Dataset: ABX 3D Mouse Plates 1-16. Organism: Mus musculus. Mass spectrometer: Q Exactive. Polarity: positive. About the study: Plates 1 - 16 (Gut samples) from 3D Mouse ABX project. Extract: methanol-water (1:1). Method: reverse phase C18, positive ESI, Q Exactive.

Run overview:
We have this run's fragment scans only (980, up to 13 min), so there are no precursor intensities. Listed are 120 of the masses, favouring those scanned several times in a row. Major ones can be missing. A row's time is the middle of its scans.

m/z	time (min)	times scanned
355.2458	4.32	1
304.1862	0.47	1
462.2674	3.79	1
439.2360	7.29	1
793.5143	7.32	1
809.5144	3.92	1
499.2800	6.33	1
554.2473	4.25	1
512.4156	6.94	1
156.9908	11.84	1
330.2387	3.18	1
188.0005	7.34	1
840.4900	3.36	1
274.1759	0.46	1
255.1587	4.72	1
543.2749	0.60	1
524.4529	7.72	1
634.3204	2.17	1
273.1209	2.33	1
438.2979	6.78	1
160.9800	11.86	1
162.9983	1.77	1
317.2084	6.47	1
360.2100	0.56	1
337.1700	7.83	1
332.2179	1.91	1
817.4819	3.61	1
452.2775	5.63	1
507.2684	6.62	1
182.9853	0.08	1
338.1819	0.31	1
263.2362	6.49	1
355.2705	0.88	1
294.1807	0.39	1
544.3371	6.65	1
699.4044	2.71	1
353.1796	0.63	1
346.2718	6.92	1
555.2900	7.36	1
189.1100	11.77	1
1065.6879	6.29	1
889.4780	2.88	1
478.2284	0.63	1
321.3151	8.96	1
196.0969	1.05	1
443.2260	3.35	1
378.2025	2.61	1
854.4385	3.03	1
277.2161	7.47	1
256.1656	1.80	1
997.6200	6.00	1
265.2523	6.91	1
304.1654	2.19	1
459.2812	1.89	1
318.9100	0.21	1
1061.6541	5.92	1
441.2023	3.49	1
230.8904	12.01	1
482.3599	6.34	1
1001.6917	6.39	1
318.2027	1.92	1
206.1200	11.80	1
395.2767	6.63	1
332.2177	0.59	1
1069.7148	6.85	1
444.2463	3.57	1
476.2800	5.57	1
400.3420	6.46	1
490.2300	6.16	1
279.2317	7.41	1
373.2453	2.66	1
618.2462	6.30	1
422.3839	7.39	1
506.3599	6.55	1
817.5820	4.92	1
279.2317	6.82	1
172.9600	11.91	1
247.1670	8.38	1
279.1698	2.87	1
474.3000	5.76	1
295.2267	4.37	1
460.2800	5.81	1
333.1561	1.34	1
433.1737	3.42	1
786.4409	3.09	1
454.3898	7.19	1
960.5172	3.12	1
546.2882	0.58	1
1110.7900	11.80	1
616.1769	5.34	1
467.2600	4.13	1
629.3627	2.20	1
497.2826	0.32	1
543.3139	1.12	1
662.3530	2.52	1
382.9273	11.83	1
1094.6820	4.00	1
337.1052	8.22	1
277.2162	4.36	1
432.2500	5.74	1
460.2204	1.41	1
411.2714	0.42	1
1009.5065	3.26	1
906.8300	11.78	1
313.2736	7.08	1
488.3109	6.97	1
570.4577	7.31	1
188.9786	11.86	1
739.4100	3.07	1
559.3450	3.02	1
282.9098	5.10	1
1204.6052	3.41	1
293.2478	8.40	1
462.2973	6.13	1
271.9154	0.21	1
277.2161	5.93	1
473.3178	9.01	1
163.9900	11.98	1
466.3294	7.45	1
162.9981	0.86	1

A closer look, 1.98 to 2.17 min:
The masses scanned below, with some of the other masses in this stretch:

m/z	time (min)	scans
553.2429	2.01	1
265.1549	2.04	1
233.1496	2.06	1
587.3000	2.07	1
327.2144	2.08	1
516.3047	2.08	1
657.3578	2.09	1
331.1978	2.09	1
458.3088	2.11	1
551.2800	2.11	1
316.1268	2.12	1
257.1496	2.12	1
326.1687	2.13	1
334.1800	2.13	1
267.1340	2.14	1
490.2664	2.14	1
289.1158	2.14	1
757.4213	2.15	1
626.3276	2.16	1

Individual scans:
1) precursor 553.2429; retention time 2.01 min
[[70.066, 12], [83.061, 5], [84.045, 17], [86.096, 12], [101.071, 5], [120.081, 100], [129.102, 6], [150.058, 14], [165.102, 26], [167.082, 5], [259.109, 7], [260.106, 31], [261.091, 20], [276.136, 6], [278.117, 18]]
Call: Composition C24H37N6O7S+; not identified further.
Peak assignments: 260.106: C10H18N3O3S+; 259.109: C14H15N2O3+; 167.082: C8H11N2O2+; 165.102: C9H13N2O+; 150.058: C5H12NO2S+; 129.102: C6H13N2O+; 120.081: C8H10N+; 101.071: C4H9N2O+; 86.096: C5H12N+; 84.045: C4H6NO+; 83.061: C4H7N2+; 70.066: C4H8N+

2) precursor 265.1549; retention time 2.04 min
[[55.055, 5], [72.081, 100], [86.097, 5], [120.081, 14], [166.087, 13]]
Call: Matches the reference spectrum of Valylphenylalanine. Formula C14H20N2O3, ion [M+H]+, structure CC(C)C(N)C(=O)NC(Cc1ccccc1)C(=O)O. No standard was run, so an isomer is possible.
Peak assignments: 166.087: C9H12NO2+ from *NC(Cc1ccccc1)C(=O)O; 120.081: C8H10N+ phenylalanine immonium; 86.097: C5H12N+ (loss of C9H9NO3); 72.081: C4H10N+ valine immonium; 55.055: C4H7+

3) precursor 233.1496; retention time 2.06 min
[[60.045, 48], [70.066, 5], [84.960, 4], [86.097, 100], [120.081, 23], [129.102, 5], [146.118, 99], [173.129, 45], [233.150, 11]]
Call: C10H21N2O4+; most likely C10H20N2O4 as [M+H]+. No structure assigned.
Peak assignments: 233.150: C10H21N2O4+ (precursor); 173.129: C8H17N2O2+ (loss of C2H4O2); 146.118: C7H16NO2+ (loss of C3H5NO2); 129.102: C6H13N2O+ (loss of C4H8O3); 120.081: C8H10N+; 86.097: C5H12N+ (loss of C5H9NO4); 70.066: C4H8N+ (loss of C6H13NO4); 60.045: C2H6NO+ (loss of C8H15NO3)
Chance of each structure for C10H20N2O4 [M+H]+: 12% CCC(C)C(NC(=O)C(N)CO)C(=O)OC (in silico); 88% something else

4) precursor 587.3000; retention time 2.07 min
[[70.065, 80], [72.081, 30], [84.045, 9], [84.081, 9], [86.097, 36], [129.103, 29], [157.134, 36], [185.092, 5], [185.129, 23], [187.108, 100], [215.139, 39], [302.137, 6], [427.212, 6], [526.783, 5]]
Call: C25H43N6O10+; most likely C25H42N6O10 as [M+H]+. No structure assigned. Likely class: Polypeptides.
Peak assignments: 215.139: C10H19N2O3+; 187.108: C8H15N2O3+; 185.129: C9H17N2O2+; 185.092: C8H13N2O3+; 157.134: C8H17N2O+; 129.103: C6H13N2O+; 86.097: C5H12N+; 84.081: C5H10N+; 84.045: C4H6NO+; 72.081: C4H10N+; 70.065: C4H8N+

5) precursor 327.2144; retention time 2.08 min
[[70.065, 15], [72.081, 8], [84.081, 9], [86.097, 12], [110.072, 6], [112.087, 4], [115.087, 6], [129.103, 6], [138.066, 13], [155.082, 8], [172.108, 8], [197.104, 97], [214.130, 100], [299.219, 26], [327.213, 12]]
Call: Neutral losses: CO to 299.219. Low-mass fragments fit 172.108 C7H14N3O2+, 138.066 C6H8N3O+, 129.103 C6H13N2O+, 115.087 C5H11N2O+, 110.072 C5H8N3+, 86.097 C5H12N+, 84.081 C5H10N+, 72.081 C4H10N+, 70.065 C4H8N+. Commonly read as 70.065 (proline immonium), though other structures fit. Tentative formulas, best first: C14H27N6O3+ 0.09.

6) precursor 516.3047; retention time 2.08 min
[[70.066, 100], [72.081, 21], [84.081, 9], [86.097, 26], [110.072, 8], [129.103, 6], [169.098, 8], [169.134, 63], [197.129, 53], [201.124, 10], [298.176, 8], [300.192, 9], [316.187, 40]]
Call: Low-mass fragments fit 169.134 C9H17N2O+, 169.098 C8H13N2O2+, 129.103 C6H13N2O+, 110.072 C5H8N3+, 86.097 C5H12N+, 84.081 C5H10N+, 72.081 C4H10N+, 70.066 C4H8N+. Commonly read as 86.097 (leucine or isoleucine immonium), 70.066 (proline immonium), though other structures fit. Tentative formulas, best first: C26H43N3NaO6+ 0.11.

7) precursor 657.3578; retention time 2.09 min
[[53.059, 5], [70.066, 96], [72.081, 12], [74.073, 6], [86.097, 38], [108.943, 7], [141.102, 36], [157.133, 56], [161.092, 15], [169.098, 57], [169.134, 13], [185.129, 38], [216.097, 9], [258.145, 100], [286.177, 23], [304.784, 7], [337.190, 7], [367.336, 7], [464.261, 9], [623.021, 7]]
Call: C28H49N8O10+; most likely C28H48N8O10 as [M+H]+. No structure assigned. Likely class: Polypeptides.
Peak assignments: 258.145: C11H20N3O4+; 216.097: C8H14N3O4+; 185.129: C9H17N2O2+; 169.134: C9H17N2O+; 169.098: C8H13N2O2+; 161.092: C6H13N2O3+; 157.133: C8H17N2O+; 141.102: C7H13N2O+; 86.097: C5H12N+; 72.081: C4H10N+; 70.066: C4H8N+
Chance of each structure for C28H48N8O10 [M+H]+: 17% CC(C)CC(NC(=O)C(C)N)C(=O)NC(C(=O)NC(CC(N)=O)C(=O)N1CCCC1C(=O)NC(C)C(=O)NC(C)C(=O)O)C(C)O (in silico); 83% something else

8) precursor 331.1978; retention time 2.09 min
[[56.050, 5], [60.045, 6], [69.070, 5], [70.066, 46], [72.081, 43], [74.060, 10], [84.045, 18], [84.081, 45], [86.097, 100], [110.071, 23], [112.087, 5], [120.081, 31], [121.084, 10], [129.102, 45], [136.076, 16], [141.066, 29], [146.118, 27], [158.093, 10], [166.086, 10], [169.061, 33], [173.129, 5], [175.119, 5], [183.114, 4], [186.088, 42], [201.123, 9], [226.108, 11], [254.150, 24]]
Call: C14H27N4O5+; most likely C14H26N4O5 as [M+H]+. No structure assigned.
Peak assignments: 254.150: C12H20N3O3+ (loss of C2H7NO2); 226.108: C11H16NO4+ (loss of C3H11N3O); 201.123: C9H17N2O3+ (loss of C5H10N2O2); 186.088: C7H12N3O3+ (loss of C7H15NO2); 183.114: C9H15N2O2+ (loss of C5H12N2O3); 175.119: C6H15N4O2+ (loss of C8H12O3); 173.129: C8H17N2O2+ (loss of C6H10N2O3); 169.061: C7H9N2O3+ (loss of C7H18N2O2); 166.086: C9H12NO2+ (loss of C5H15N3O3); 158.093: C6H12N3O2+ (loss of C8H15NO3); 146.118: C7H16NO2+ (loss of C7H11N3O3); 141.066: C6H9N2O2+ (loss of C8H18N2O3); 136.076: C8H10NO+ (loss of C6H17N3O4); 129.102: C6H13N2O+; 120.081: C8H10N+; 112.087: C5H10N3+; 110.071: C5H8N3+; 86.097: C5H12N+; 84.081: C5H10N+; 84.045: C4H6NO+; 74.060: C3H8NO+; 72.081: C4H10N+; 70.066: C4H8N+; 69.070: C5H9+; 60.045: C2H6NO+; 56.050: C3H6N+

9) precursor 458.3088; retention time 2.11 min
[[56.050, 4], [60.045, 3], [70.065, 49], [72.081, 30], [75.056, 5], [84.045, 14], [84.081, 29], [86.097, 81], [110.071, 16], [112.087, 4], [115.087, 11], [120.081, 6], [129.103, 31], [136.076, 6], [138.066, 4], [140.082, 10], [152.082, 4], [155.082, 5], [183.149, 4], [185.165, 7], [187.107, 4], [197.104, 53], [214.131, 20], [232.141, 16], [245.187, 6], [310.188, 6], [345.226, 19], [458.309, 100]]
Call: C20H40N7O5+; most likely C20H39N7O5 as [M+H]+. No structure assigned.
Peak assignments: 458.309: C20H40N7O5+ (precursor); 310.188: C14H24N5O3+ (loss of C6H16N2O2); 245.187: C12H25N2O3+; 232.141: C8H18N5O3+; 214.131: C8H16N5O2+; 197.104: C8H13N4O2+; 187.107: C8H15N2O3+; 185.165: C10H21N2O+; 183.149: C10H19N2O+; 155.082: C7H11N2O2+; 152.082: C7H10N3O+; 140.082: C6H10N3O+; 138.066: C6H8N3O+; 136.076: C8H10NO+; 129.103: C6H13N2O+; 120.081: C8H10N+; 115.087: C5H11N2O+; 112.087: C5H10N3+; 110.071: C5H8N3+; 86.097: C5H12N+; 84.081: C5H10N+; 84.045: C4H6NO+; 75.056: C2H7N2O+; 72.081: C4H10N+; 70.065: C4H8N+; 60.045: C2H6NO+; 56.050: C3H6N+

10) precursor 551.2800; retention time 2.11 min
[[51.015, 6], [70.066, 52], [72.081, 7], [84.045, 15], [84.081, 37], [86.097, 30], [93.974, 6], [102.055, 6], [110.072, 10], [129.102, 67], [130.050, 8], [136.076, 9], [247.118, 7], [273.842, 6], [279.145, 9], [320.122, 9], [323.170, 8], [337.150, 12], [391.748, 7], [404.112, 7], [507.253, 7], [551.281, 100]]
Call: Appears at about the same time as scan 4, and together they fit one molecule, C25H42N6O10, as [M+H]+ there and [M+H-2H2O]+ here. From this scan alone: Low-mass fragments fit 136.076 C8H10NO+, 130.050 C5H8NO3+, 129.102 C6H13N2O+, 110.072 C5H8N3+, 102.055 C4H8NO2+, 86.097 C5H12N+, 84.081 C5H10N+, 84.045 C4H6NO+, 72.081 C4H10N+, 70.066 C4H8N+. Commonly read as 86.097 (leucine or isoleucine immonium), 84.081 (lysine or pipecolate immonium), 84.045 (glutamate or glutamine fragment), though other structures fit.

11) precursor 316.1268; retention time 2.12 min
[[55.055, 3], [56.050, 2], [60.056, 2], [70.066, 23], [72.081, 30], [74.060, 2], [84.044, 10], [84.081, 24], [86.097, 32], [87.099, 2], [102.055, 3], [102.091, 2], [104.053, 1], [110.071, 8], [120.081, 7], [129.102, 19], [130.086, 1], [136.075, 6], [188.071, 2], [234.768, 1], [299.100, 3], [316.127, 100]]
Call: Best ion formula, uncertain: C14H19N3NaO4+. The call may need more than this one scan.
Peak assignments: 316.127: C14H19N3NaO4+ (precursor); 299.100: C14H16N2NaO4+ (loss of NH3); 188.071: C11H10NO2+ (loss of C3H9N2NaO2); 136.075: C8H10NO+ (loss of C6H9N2NaO3); 130.086: C6H12NO2+ (loss of C8H7N2NaO2); 129.102: C6H13N2O+ (loss of C8H6NNaO3); 120.081: C8H10N+ (loss of C6H9N2NaO4); 110.071: C5H8N3+; 102.091: C5H12NO+; 102.055: C4H8NO2+; 86.097: C5H12N+; 84.081: C5H10N+; 84.044: C4H6NO+; 74.060: C3H8NO+; 72.081: C4H10N+; 70.066: C4H8N+; 56.050: C3H6N+; 55.055: C4H7+
Chance of each structure for C14H19N3O4 [M+Na]+: 40% Phe-Gln, NC(=O)CCC(NC(=O)C(N)Cc1ccccc1)C(=O)O; 60% something else

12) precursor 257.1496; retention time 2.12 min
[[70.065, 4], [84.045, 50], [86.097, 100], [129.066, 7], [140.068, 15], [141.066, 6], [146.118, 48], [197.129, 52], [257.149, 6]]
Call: C12H21N2O4+; most likely C12H20N2O4 as [M+H]+. No structure assigned.
Peak assignments: 257.149: C12H21N2O4+ (precursor); 197.129: C10H17N2O2+ (loss of C2H4O2); 146.118: C7H16NO2+ (loss of C5H5NO2); 141.066: C6H9N2O2+ (loss of C6H12O2); 129.066: C5H9N2O2+ (loss of C7H12O2); 86.097: C5H12N+ (loss of C7H9NO4); 84.045: C4H6NO+ (loss of C8H15NO3); 70.065: C4H8N+ (loss of C8H13NO4)
Chance of each structure for C12H20N2O4 [M+H]+: 18% Pyroglutamylleucine methyl ester, COC(=O)C(CC(C)C)NC(=O)C1CCC(=O)N1; 82% something else

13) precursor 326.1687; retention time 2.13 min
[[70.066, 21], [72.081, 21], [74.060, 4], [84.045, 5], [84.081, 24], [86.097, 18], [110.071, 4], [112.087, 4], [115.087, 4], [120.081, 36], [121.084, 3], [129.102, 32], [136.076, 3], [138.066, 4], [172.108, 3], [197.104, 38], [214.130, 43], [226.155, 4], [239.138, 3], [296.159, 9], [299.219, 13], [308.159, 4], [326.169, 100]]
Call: Best ion formula, uncertain: C13H25N3NaO5+.
Peak assignments: 326.169: C13H25N3NaO5+ (precursor); 308.159: C13H23N3NaO4+ (loss of H2O); 296.159: C12H23N3NaO4+ (loss of CH2O); 239.138: C10H20N2NaO3+ (loss of C3H5NO2); 226.155: C11H20N3O2+ (loss of C2H5NaO3); 172.108: C7H14N3O2+ (loss of C6H11NaO3); 138.066: C6H8N3O+; 136.076: C8H10NO+; 129.102: C6H13N2O+ (loss of C7H12NNaO4); 120.081: C8H10N+; 115.087: C5H11N2O+; 112.087: C5H10N3+; 110.071: C5H8N3+; 86.097: C5H12N+; 84.081: C5H10N+; 84.045: C4H6NO+; 74.060: C3H8NO+; 72.081: C4H10N+; 70.066: C4H8N+

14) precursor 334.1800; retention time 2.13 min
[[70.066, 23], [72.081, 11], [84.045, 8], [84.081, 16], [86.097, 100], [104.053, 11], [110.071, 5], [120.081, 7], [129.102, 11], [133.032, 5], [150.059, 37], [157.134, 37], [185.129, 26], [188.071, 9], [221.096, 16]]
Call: C14H28N3O4S+; most likely C14H27N3O4S as [M+H]+. No structure assigned.
Peak assignments: 221.096: C8H17N2O3S+ (loss of C6H11NO); 185.129: C9H17N2O2+ (loss of C5H11NO2S); 157.134: C8H17N2O+ (loss of C6H11NO3S); 150.059: C5H12NO2S+ (loss of C9H16N2O2); 133.032: C5H9O2S+; 129.102: C6H13N2O+; 120.081: C8H10N+; 110.071: C5H8N3+; 104.053: C4H10NS+; 86.097: C5H12N+; 84.081: C5H10N+; 84.045: C4H6NO+; 72.081: C4H10N+; 70.066: C4H8N+

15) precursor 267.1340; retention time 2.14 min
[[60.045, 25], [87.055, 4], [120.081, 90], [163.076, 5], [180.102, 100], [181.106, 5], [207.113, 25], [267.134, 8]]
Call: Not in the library, but it fragments like Ser-phe (NC(CO)C(=O)NC(Cc1ccccc1)C(=O)O) offset by +14.0157 = +CH2. That gives C13H18N2O4 ([M+H]+). Likely change: one more CH2 (methylated form or homolog). Treat the relationship as a lead only.
Peak assignments: 267.134: C13H19N2O4+ (precursor); 207.113: C11H15N2O2+ (loss of C2H4O2); 180.102: C10H14NO2+ (loss of C3H5NO2); 163.076: C10H11O2+ (loss of C3H8N2O2); 120.081: C8H10N+ (loss of C5H9NO4); 87.055: C3H7N2O+ (loss of C10H12O3); 60.045: C2H6NO+

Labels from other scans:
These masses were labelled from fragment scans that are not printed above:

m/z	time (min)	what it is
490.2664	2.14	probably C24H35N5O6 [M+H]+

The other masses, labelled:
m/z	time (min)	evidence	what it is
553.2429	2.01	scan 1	C24H37N6O7S+
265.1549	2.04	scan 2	putatively Valylphenylalanine, C14H20N2O3 [M+H]+
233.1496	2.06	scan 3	probably C10H20N2O4 [M+H]+
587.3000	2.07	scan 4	probably C25H42N6O10 [M+H]+
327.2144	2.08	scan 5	unknown
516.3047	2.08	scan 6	unknown
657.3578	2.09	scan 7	probably C28H48N8O10 [M+H]+
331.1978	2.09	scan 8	probably C14H26N4O5 [M+H]+
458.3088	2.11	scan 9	probably C20H39N7O5 [M+H]+
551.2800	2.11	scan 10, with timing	probably [M+H-2H2O]+ of the molecule that gives 587.3000 (C25H42N6O10)
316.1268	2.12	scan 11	tentatively C14H19N3NaO4+
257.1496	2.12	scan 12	probably C12H20N2O4 [M+H]+
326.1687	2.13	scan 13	tentatively C13H25N3NaO5+
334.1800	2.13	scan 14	probably C14H27N3O4S [M+H]+
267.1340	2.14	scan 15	probably C13H18N2O4 [M+H]+
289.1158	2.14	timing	probably [M+Na]+ of the molecule that gives 267.1340 (C13H18N2O4)
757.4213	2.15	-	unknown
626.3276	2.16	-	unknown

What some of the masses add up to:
- At 2.07 min, 2 masses probably come from one molecule, C25H42N6O10: 587.3000 [M+H]+ and 551.2800 [M+H-2H2O]+.
- At 2.14 min, 2 masses probably come from one molecule, C13H18N2O4: 267.1340 [M+H]+ and 289.1158 [M+Na]+.